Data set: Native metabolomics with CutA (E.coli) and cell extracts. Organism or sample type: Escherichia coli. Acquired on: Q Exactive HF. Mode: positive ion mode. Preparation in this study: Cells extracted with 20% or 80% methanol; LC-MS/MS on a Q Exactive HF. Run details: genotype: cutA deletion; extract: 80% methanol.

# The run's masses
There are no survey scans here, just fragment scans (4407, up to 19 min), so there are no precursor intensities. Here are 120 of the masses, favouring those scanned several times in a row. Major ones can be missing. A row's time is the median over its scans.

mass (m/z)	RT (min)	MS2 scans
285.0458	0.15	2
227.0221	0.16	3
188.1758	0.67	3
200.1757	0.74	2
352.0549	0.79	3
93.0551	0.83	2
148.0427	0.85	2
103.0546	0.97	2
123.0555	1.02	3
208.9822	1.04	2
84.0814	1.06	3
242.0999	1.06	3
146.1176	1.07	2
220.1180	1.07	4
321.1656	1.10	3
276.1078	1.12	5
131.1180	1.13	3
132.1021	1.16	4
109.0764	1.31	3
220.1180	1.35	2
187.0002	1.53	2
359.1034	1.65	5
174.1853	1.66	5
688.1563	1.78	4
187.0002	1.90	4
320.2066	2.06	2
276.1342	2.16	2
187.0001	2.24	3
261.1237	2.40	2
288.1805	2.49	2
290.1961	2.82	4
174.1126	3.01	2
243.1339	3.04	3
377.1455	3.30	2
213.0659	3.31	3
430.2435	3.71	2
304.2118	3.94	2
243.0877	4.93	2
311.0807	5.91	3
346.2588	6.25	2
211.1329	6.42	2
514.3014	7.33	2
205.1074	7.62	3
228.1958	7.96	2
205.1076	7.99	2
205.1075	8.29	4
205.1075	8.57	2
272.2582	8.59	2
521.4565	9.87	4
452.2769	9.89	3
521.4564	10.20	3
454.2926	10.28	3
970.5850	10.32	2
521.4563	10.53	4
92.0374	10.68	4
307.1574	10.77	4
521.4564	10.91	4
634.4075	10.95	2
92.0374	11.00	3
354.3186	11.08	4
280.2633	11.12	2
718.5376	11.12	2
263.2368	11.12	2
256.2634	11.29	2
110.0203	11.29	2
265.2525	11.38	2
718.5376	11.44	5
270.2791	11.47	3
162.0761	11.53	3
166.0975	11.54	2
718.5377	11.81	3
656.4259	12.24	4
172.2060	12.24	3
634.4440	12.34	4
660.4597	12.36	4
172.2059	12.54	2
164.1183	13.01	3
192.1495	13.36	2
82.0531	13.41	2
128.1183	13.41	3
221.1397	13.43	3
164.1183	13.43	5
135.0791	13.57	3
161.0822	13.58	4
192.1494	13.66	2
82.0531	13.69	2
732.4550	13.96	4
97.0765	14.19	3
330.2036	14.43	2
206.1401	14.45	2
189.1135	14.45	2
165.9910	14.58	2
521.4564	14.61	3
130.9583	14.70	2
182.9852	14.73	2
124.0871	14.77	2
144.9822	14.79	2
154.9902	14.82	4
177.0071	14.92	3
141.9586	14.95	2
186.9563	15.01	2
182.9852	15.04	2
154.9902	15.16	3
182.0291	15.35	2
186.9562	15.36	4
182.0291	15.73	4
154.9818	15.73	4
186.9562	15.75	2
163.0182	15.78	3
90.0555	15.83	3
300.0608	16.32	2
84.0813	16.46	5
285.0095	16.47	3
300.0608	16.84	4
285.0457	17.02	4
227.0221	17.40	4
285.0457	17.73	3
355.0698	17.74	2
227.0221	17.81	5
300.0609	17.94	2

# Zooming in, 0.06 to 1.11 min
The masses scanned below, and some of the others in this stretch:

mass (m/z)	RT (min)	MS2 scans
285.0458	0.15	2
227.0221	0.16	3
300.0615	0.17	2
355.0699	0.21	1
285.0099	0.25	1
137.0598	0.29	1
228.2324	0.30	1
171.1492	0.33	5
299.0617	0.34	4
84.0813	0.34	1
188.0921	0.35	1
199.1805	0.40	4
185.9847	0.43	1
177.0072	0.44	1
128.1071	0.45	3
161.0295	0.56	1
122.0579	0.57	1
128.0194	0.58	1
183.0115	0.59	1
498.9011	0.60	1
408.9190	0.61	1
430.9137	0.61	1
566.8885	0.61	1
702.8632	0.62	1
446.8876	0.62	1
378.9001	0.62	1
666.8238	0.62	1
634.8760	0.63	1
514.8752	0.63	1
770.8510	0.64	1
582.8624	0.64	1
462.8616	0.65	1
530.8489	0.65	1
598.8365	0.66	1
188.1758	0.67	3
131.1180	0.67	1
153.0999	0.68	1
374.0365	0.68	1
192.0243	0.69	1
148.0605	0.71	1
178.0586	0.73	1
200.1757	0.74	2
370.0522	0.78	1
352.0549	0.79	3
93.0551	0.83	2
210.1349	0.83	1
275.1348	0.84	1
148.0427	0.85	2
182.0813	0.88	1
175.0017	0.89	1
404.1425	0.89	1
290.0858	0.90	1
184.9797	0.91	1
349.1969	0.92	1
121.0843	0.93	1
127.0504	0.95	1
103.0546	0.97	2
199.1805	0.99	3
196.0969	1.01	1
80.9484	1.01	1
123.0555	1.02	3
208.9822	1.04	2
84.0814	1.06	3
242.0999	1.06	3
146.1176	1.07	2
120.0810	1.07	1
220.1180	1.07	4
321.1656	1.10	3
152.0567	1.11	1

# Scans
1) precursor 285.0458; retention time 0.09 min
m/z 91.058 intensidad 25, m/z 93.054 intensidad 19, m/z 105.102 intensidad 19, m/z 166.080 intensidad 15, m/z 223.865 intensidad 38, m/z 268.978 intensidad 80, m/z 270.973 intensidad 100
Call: Likely inorganic or metal-containing ion. (p = 0.80)

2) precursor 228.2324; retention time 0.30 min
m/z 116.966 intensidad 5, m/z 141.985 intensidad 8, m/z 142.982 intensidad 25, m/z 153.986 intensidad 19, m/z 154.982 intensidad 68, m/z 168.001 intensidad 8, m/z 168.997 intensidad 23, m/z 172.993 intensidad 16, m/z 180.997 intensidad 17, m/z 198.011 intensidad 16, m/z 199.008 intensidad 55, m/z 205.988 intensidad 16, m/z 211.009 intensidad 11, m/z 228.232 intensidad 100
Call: Best ion formula, uncertain: C14H30NO+. A better scan would help confirm this. Much of the strong signal is not assigned to this ion.

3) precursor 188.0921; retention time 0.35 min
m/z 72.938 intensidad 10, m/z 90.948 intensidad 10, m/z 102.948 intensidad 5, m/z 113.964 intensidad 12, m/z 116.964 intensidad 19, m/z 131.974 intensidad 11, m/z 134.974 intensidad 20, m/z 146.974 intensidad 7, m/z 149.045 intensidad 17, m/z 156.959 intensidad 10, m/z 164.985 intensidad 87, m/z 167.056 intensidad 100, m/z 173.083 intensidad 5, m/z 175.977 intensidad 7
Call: Likely siloxane background ion. A better scan would help confirm this. (p = 0.93)

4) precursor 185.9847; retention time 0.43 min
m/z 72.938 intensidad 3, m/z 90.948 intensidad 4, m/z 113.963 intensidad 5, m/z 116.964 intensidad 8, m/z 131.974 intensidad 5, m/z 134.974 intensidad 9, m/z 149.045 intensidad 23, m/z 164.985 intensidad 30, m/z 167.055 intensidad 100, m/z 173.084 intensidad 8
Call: Likely inorganic or metal-containing ion. (p = 0.80)

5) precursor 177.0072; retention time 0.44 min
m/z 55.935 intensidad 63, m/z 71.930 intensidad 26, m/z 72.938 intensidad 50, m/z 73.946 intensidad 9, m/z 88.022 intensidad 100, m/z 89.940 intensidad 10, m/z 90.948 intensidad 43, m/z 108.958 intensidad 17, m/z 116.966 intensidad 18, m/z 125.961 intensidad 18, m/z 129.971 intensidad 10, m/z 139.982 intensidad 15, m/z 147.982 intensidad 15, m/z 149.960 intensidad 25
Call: Likely inorganic or metal-containing ion. (p = 0.80)

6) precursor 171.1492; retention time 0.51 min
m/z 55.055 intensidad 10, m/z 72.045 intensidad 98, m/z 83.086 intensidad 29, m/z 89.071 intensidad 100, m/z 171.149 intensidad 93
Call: C9H19N2O+; most likely C9H18N2O as [M+H]+. No structure assigned. (p = 0.91).
Peaks:
55.055 C4H7+
72.045 C3H6NO+ (loss of C6H13N)
83.086 C6H11+ (loss of C3H8N2O)
89.071 C3H9N2O+ (loss of C6H10)
171.149 C9H19N2O+ precursor
Structure candidates for C9H18N2O [M+H]+, most likely first:
3-Cyclohexyl-1,1-dimethylurea, CN(C)C(=O)NC1CCCCC1 0.28
other 0.72

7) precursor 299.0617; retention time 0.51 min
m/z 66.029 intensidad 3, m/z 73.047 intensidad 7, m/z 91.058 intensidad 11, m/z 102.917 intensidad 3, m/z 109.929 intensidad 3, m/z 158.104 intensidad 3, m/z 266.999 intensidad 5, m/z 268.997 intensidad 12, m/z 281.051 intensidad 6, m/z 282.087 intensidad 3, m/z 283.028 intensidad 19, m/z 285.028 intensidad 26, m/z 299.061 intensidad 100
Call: Likely metal adduct ion. (p = 0.52)

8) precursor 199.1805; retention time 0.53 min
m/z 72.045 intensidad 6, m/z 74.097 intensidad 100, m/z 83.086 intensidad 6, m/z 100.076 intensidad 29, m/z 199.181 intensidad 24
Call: C11H23N2O+; most likely C11H22N2O as [M+H]+. No structure assigned. (p = 0.96). Class: Organic carbonic acids and derivatives.
Peaks:
72.045 C3H6NO+
74.097 C4H12N+
83.086 C6H11+
100.076 C5H10NO+ (loss of C6H13N)
199.181 C11H23N2O+ precursor
Structure candidates for C11H22N2O [M+H]+, most likely first:
3-cyclohexyl-1,1-diethylurea, CCN(CC)C(=O)NC1CCCCC1 0.20
other 0.80

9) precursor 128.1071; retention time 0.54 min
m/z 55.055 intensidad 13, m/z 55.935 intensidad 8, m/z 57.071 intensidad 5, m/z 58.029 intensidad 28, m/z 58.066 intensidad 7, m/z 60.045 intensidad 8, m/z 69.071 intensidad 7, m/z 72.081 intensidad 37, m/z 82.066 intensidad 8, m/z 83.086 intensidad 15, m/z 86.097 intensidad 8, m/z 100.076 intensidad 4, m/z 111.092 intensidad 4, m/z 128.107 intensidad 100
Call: Ion formula C7H14NO+; adduct and structure open. (p = 0.97).
Peaks:
55.055 C4H7+ (loss of C3H7NO)
57.071 C4H9+ (loss of C3H5NO)
58.029 C2H4NO+ (loss of C5H10)
58.066 C3H8N+ (loss of C4H6O)
60.045 C2H6NO+ (loss of C5H8)
69.071 C5H9+ (loss of C2H5NO)
72.081 C4H10N+ (loss of C3H4O)
82.066 C5H8N+ (loss of C2H6O)
83.086 C6H11+ (loss of CH3NO)
86.097 C5H12N+ (loss of C2H2O)
100.076 C5H10NO+ (loss of C2H4)
128.107 C7H14NO+ precursor

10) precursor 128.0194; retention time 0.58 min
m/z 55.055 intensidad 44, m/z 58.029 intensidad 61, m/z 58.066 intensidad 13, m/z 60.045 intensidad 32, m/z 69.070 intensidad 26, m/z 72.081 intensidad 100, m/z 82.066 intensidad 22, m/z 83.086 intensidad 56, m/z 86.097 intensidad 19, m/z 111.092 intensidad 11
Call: Not annotated.

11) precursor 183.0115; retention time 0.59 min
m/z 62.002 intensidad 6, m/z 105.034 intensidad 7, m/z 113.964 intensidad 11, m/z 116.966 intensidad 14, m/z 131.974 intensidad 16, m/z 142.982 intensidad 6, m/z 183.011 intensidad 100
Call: Likely inorganic or metal-containing ion. (p = 0.65)

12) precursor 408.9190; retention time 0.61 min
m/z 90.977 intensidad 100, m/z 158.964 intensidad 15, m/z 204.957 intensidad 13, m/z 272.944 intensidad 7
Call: Likely inorganic or metal-containing ion. (p = 0.80)

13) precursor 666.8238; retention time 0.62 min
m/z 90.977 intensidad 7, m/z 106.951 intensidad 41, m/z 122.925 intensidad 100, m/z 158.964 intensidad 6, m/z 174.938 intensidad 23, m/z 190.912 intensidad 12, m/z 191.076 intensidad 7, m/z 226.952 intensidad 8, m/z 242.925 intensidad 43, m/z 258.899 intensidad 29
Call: Likely inorganic or metal-containing ion. (p = 0.80)

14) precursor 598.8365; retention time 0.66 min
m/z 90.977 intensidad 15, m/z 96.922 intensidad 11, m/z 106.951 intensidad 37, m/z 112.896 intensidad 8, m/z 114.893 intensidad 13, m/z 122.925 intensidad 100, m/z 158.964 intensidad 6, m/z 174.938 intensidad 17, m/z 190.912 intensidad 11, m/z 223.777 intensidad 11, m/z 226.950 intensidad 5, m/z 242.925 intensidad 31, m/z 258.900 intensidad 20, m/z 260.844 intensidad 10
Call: Likely inorganic or metal-containing ion. (p = 0.80)

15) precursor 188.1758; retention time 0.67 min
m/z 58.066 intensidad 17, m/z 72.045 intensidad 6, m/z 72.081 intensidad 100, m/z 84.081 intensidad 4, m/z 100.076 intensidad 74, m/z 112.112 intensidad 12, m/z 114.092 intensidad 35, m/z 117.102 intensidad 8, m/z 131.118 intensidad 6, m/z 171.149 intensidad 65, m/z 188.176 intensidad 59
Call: C9H21N3O, seen as [M+H]+; assigned to N8-Acetylspermidine, CC(=O)NCCCCNCCCN. (p = 0.95).
Peaks:
58.066 C3H8N+
72.045 C3H6NO+
72.081 C4H10N+
84.081 C5H10N+
100.076 C5H10NO+ (*CCCNC(C)=O)
112.112 C7H14N+ (loss of C2H8N2O)
114.092 C6H12NO+ (*CCCCNC(C)=O)
117.102 C5H13N2O+ (loss of C4H9N)
131.118 C6H15N2O+ (*NCCCCNC(C)=O)
171.149 C9H19N2O+ (loss of NH3)
188.176 C9H22N3O+ precursor
Structure candidates for C9H21N3O [M+H]+, most likely first:
N8-Acetylspermidine, CC(=O)NCCCCNCCCN 0.95
other 0.05

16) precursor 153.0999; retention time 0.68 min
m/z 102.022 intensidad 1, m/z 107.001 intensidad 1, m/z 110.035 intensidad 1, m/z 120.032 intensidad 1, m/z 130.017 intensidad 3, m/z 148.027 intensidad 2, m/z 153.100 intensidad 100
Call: Ion formula C6H14N2NaO+; adduct and structure open. This ion alone may not settle the call.

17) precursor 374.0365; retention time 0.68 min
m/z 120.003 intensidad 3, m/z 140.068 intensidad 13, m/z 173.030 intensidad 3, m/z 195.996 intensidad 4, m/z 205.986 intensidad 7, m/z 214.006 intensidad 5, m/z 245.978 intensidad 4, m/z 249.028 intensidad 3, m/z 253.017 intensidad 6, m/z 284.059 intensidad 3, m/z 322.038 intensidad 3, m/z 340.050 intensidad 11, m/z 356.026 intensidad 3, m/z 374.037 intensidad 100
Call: Neutral losses: H2O to 356.026, H2S to 340.050.

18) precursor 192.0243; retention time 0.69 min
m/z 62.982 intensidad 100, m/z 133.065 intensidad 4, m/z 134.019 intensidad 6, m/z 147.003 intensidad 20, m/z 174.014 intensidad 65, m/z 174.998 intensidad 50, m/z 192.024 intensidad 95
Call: Neutral losses: NH3 to 174.998, H2O to 174.014, CH3NO to 147.003, C5H7NO3 to 62.982.

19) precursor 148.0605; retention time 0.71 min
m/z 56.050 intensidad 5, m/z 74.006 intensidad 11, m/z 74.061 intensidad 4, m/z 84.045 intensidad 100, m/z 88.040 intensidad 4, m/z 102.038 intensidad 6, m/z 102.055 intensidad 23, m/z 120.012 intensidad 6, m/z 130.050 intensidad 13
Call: glutamic acid, C5H9NO4, [M+H]+, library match (level 2). SMILES NC(CCC(=O)O)C(=O)O Stereochemistry is not determined.
Peaks:
56.050 C3H6N+ (loss of C2H4O4)
84.045 C4H6NO+ (loss of CH2O2 + H2O)
102.055 C4H8NO2+ (loss of CH2O2)
130.050 C5H8NO3+ (loss of H2O)

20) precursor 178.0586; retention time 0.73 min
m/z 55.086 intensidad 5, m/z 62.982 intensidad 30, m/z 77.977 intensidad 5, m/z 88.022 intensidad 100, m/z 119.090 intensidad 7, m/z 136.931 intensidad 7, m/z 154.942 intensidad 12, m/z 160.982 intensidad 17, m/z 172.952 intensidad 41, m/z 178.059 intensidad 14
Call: Best ion formula, uncertain: C6H9N3NaO2+. May be an in-source fragment. Much of the strong signal is not assigned to this ion.

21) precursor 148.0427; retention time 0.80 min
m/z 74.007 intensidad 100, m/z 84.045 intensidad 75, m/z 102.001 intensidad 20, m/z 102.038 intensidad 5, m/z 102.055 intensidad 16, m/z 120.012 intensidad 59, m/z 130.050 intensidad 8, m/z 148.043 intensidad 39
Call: Ion formula C5H10NO2S+; adduct and structure open. (p = 0.94). Class: Carboxylic acids and derivatives.
Peaks:
74.007 C2H4NS+ (loss of C3H6O2)
84.045 C4H6NO+ (loss of CH4OS)
102.001 C3H4NOS+ (loss of C2H6O)
102.038 C4H8NS+ (loss of CH2O2)
102.055 C4H8NO2+ (loss of CH2S)
120.012 C3H6NO2S+ (loss of C2H4)
148.043 C5H10NO2S+ precursor

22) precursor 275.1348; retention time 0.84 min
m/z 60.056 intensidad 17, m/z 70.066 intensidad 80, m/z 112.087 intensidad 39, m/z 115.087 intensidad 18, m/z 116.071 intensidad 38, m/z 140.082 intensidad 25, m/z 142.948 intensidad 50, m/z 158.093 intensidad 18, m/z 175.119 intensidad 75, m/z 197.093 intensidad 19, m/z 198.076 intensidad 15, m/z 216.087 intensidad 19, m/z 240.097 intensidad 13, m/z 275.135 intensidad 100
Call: Tentatively 5-carbamimidamido-2-(3-carboxypropanoylamino)pentanoic acid, NC(N)=NCCCC(NC(=O)CCC(=O)O)C(=O)O or a related isomer (C10H18N4O5, [M+H]+). (p = 0.54). Class: Carboxylic acids and derivatives.
Peaks:
70.066 C4H8N+
112.087 C5H10N3+
115.087 C5H11N2O+
116.071 C5H10NO2+
140.082 C6H10N3O+
158.093 C6H12N3O2+
175.119 C6H15N4O2+
197.093 C9H13N2O3+ (loss of CH6N2O2)
198.076 C9H12NO4+ (loss of CH7N3O)
216.087 C9H14NO5+ (loss of CH5N3)
275.135 C10H19N4O5+ precursor
Structure candidates for C10H18N4O5 [M+H]+, most likely first:
5-carbamimidamido-2-(3-carboxypropanoylamino)pentanoic acid, NC(N)=NCCCC(NC(=O)CCC(=O)O)C(=O)O 0.11
other 0.89

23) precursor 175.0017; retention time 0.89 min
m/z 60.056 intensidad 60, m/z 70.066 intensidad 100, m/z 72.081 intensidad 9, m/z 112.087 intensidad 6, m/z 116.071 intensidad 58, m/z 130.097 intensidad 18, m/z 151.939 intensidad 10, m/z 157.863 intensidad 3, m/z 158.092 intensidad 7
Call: Best ion formula, uncertain: C5H4KN4O+. This ion alone may not settle the call. Much of the strong signal is not assigned to this ion.

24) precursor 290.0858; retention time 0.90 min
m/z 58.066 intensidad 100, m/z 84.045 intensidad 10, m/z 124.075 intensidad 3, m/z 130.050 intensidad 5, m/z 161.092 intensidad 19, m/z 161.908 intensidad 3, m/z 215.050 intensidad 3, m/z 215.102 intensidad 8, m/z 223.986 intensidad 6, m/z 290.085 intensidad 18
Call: Small ions: 130.050 C5H8NO3+, 84.045 C4H6NO+.

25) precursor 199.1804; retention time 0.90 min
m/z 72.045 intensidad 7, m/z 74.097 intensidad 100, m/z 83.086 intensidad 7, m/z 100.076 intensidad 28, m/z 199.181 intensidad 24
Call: C11H23N2O+; most likely C11H22N2O as [M+H]+. No structure assigned. (p = 0.96). Class: Organic carbonic acids and derivatives.
Peaks:
72.045 C3H6NO+
74.097 C4H12N+
83.086 C6H11+
100.076 C5H10NO+ (loss of C6H13N)
199.181 C11H23N2O+ precursor
Structure candidates for C11H22N2O [M+H]+, most likely first:
3-cyclohexyl-1,1-diethylurea, CCN(CC)C(=O)NC1CCCCC1 0.20
other 0.80

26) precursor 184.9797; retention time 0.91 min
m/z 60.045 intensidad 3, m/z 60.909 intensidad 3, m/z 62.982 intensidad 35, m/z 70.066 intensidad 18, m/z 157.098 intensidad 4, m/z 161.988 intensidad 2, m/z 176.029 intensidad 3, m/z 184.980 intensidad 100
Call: No confident match or formula.

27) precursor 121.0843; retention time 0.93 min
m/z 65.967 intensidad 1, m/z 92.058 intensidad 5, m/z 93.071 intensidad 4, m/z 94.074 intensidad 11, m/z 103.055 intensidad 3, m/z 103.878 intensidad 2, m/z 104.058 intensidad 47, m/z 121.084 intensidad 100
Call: Best ion formula, uncertain: C8H10N+. What was isolated is the M+1 isotope of that ion.

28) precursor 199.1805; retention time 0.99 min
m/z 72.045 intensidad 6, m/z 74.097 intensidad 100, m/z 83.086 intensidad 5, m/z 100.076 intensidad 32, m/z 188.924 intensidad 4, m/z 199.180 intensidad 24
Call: C11H23N2O+; most likely C11H22N2O as [M+H]+. No structure assigned. (p = 0.96). Class: Organic carbonic acids and derivatives.
Peaks:
72.045 C3H6NO+
74.097 C4H12N+
83.086 C6H11+
100.076 C5H10NO+ (loss of C6H13N)
199.180 C11H23N2O+ precursor
Structure candidates for C11H22N2O [M+H]+, most likely first:
3-cyclohexyl-1,1-diethylurea, CCN(CC)C(=O)NC1CCCCC1 0.20
other 0.80

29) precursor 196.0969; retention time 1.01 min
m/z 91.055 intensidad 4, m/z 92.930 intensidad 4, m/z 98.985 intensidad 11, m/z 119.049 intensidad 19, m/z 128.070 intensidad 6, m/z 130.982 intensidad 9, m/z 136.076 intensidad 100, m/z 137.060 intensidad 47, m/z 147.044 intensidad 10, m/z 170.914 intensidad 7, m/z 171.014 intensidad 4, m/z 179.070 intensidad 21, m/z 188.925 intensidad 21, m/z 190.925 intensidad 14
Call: Tentatively Tyrosine methyl ester, COC(=O)C(N)Cc1ccc(O)cc1 (C10H13NO3, [M+H]+). (p = 0.56). Class: Carboxylic acids and derivatives.
Peaks:
91.055 C7H7+
119.049 C8H7O+ (loss of C2H7NO2)
128.070 C6H10NO2+ (loss of C4H4O)
136.076 C8H10NO+ (loss of C2H4O2)
137.060 C8H9O2+ (loss of C2H5NO)
147.044 C9H7O2+
179.070 C10H11O3+ (loss of NH3)
Structure candidates for C10H13NO3 [M+H]+, most likely first:
Tyrosine methyl ester, COC(=O)C(N)Cc1ccc(O)cc1 0.56
methyl 2-amino-3-(2-hydroxyphenyl)propanoate, COC(=O)C(N)Cc1ccccc1O 0.03
other 0.41

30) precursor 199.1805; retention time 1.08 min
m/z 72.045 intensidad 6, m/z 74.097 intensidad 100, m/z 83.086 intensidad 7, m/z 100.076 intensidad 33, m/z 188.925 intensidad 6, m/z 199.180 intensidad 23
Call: C11H23N2O+; most likely C11H22N2O as [M+H]+. No structure assigned. (p = 0.96). Class: Organic carbonic acids and derivatives.
Peaks:
72.045 C3H6NO+
74.097 C4H12N+
83.086 C6H11+
100.076 C5H10NO+ (loss of C6H13N)
199.180 C11H23N2O+ precursor
Structure candidates for C11H22N2O [M+H]+, most likely first:
3-cyclohexyl-1,1-diethylurea, CCN(CC)C(=O)NC1CCCCC1 0.20
other 0.80

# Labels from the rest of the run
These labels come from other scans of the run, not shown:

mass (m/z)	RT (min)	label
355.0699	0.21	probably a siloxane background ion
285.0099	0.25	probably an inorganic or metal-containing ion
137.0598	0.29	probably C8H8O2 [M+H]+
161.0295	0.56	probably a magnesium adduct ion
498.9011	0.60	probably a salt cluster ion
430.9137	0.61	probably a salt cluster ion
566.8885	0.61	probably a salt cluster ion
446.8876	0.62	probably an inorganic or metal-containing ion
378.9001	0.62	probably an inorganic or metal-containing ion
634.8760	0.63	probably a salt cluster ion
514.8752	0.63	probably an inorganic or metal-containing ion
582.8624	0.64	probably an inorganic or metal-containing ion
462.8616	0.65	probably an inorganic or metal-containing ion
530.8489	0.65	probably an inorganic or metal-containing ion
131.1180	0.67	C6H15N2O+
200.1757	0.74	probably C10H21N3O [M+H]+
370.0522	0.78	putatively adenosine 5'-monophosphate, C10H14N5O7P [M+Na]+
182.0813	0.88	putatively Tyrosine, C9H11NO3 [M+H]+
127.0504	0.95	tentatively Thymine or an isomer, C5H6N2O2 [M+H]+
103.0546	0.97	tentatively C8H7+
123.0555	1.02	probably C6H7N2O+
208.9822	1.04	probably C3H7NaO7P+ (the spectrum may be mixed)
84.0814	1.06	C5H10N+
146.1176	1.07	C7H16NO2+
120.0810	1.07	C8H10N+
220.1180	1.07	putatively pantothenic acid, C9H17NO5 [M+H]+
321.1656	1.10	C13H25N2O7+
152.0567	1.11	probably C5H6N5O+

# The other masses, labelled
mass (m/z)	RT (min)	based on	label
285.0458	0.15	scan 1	probably an inorganic or metal-containing ion
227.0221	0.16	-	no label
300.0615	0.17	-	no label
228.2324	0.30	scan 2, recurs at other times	tentatively C14H30NO+ (the spectrum may be mixed) (perhaps background, or a peak's tail)
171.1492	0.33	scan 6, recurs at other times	probably C9H18N2O [M+H]+ (perhaps background, or a peak's tail)
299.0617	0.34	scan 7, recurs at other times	probably a metal adduct ion (perhaps background, or a peak's tail)
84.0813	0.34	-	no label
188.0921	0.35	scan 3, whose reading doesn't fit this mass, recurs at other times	no label (perhaps background, or a peak's tail)
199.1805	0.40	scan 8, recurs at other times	probably C11H22N2O [M+H]+ (perhaps background, or a peak's tail)
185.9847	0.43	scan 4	probably an inorganic or metal-containing ion
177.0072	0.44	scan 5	probably an inorganic or metal-containing ion
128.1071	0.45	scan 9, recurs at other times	C7H14NO+ (perhaps background, or a peak's tail)
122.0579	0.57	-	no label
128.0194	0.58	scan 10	no label
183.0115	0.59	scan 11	probably an inorganic or metal-containing ion
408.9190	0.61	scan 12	probably an inorganic or metal-containing ion
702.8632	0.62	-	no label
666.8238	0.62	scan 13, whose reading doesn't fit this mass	no label
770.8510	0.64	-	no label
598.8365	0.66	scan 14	probably an inorganic or metal-containing ion
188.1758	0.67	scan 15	N8-Acetylspermidine, C9H21N3O [M+H]+
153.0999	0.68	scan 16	probably C6H14N2NaO+
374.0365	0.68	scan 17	no label
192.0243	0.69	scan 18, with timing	probably [M+2Na-H]+ of the molecule that gives 148.0605 (putatively glutamic acid)
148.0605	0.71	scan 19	putatively glutamic acid, C5H9NO4 [M+H]+
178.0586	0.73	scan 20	tentatively C6H9N3NaO2+ (the spectrum may be mixed)
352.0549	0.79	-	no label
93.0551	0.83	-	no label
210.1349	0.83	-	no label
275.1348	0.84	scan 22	tentatively 5-carbamimidamido-2-(3-carboxypropanoylamino)pentanoic acid or an isomer, C10H18N4O5 [M+H]+
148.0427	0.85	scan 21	C5H10NO2S+
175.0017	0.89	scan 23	tentatively C5H4KN4O+ (the spectrum may be mixed)
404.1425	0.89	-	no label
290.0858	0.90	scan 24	no label
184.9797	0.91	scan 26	no label
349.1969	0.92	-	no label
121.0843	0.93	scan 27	perhaps an isotope peak of C8H10N+
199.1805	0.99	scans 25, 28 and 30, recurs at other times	probably C11H22N2O [M+H]+ (perhaps background, or a peak's tail)
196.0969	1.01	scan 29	tentatively Tyrosine methyl ester, C10H13NO3 [M+H]+
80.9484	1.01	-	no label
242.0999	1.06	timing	probably [M+Na]+ of the molecule that gives 220.1180 (putatively pantothenic acid)

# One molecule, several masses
- At 0.71 min, 2 masses probably come from one molecule, putatively glutamic acid (C5H9NO4): 148.0605 [M+H]+ and 192.0243 [M+2Na-H]+.
- At 1.07 min, 2 masses probably come from one molecule, putatively pantothenic acid (C9H17NO5): 220.1180 [M+H]+ and 242.0999 [M+Na]+.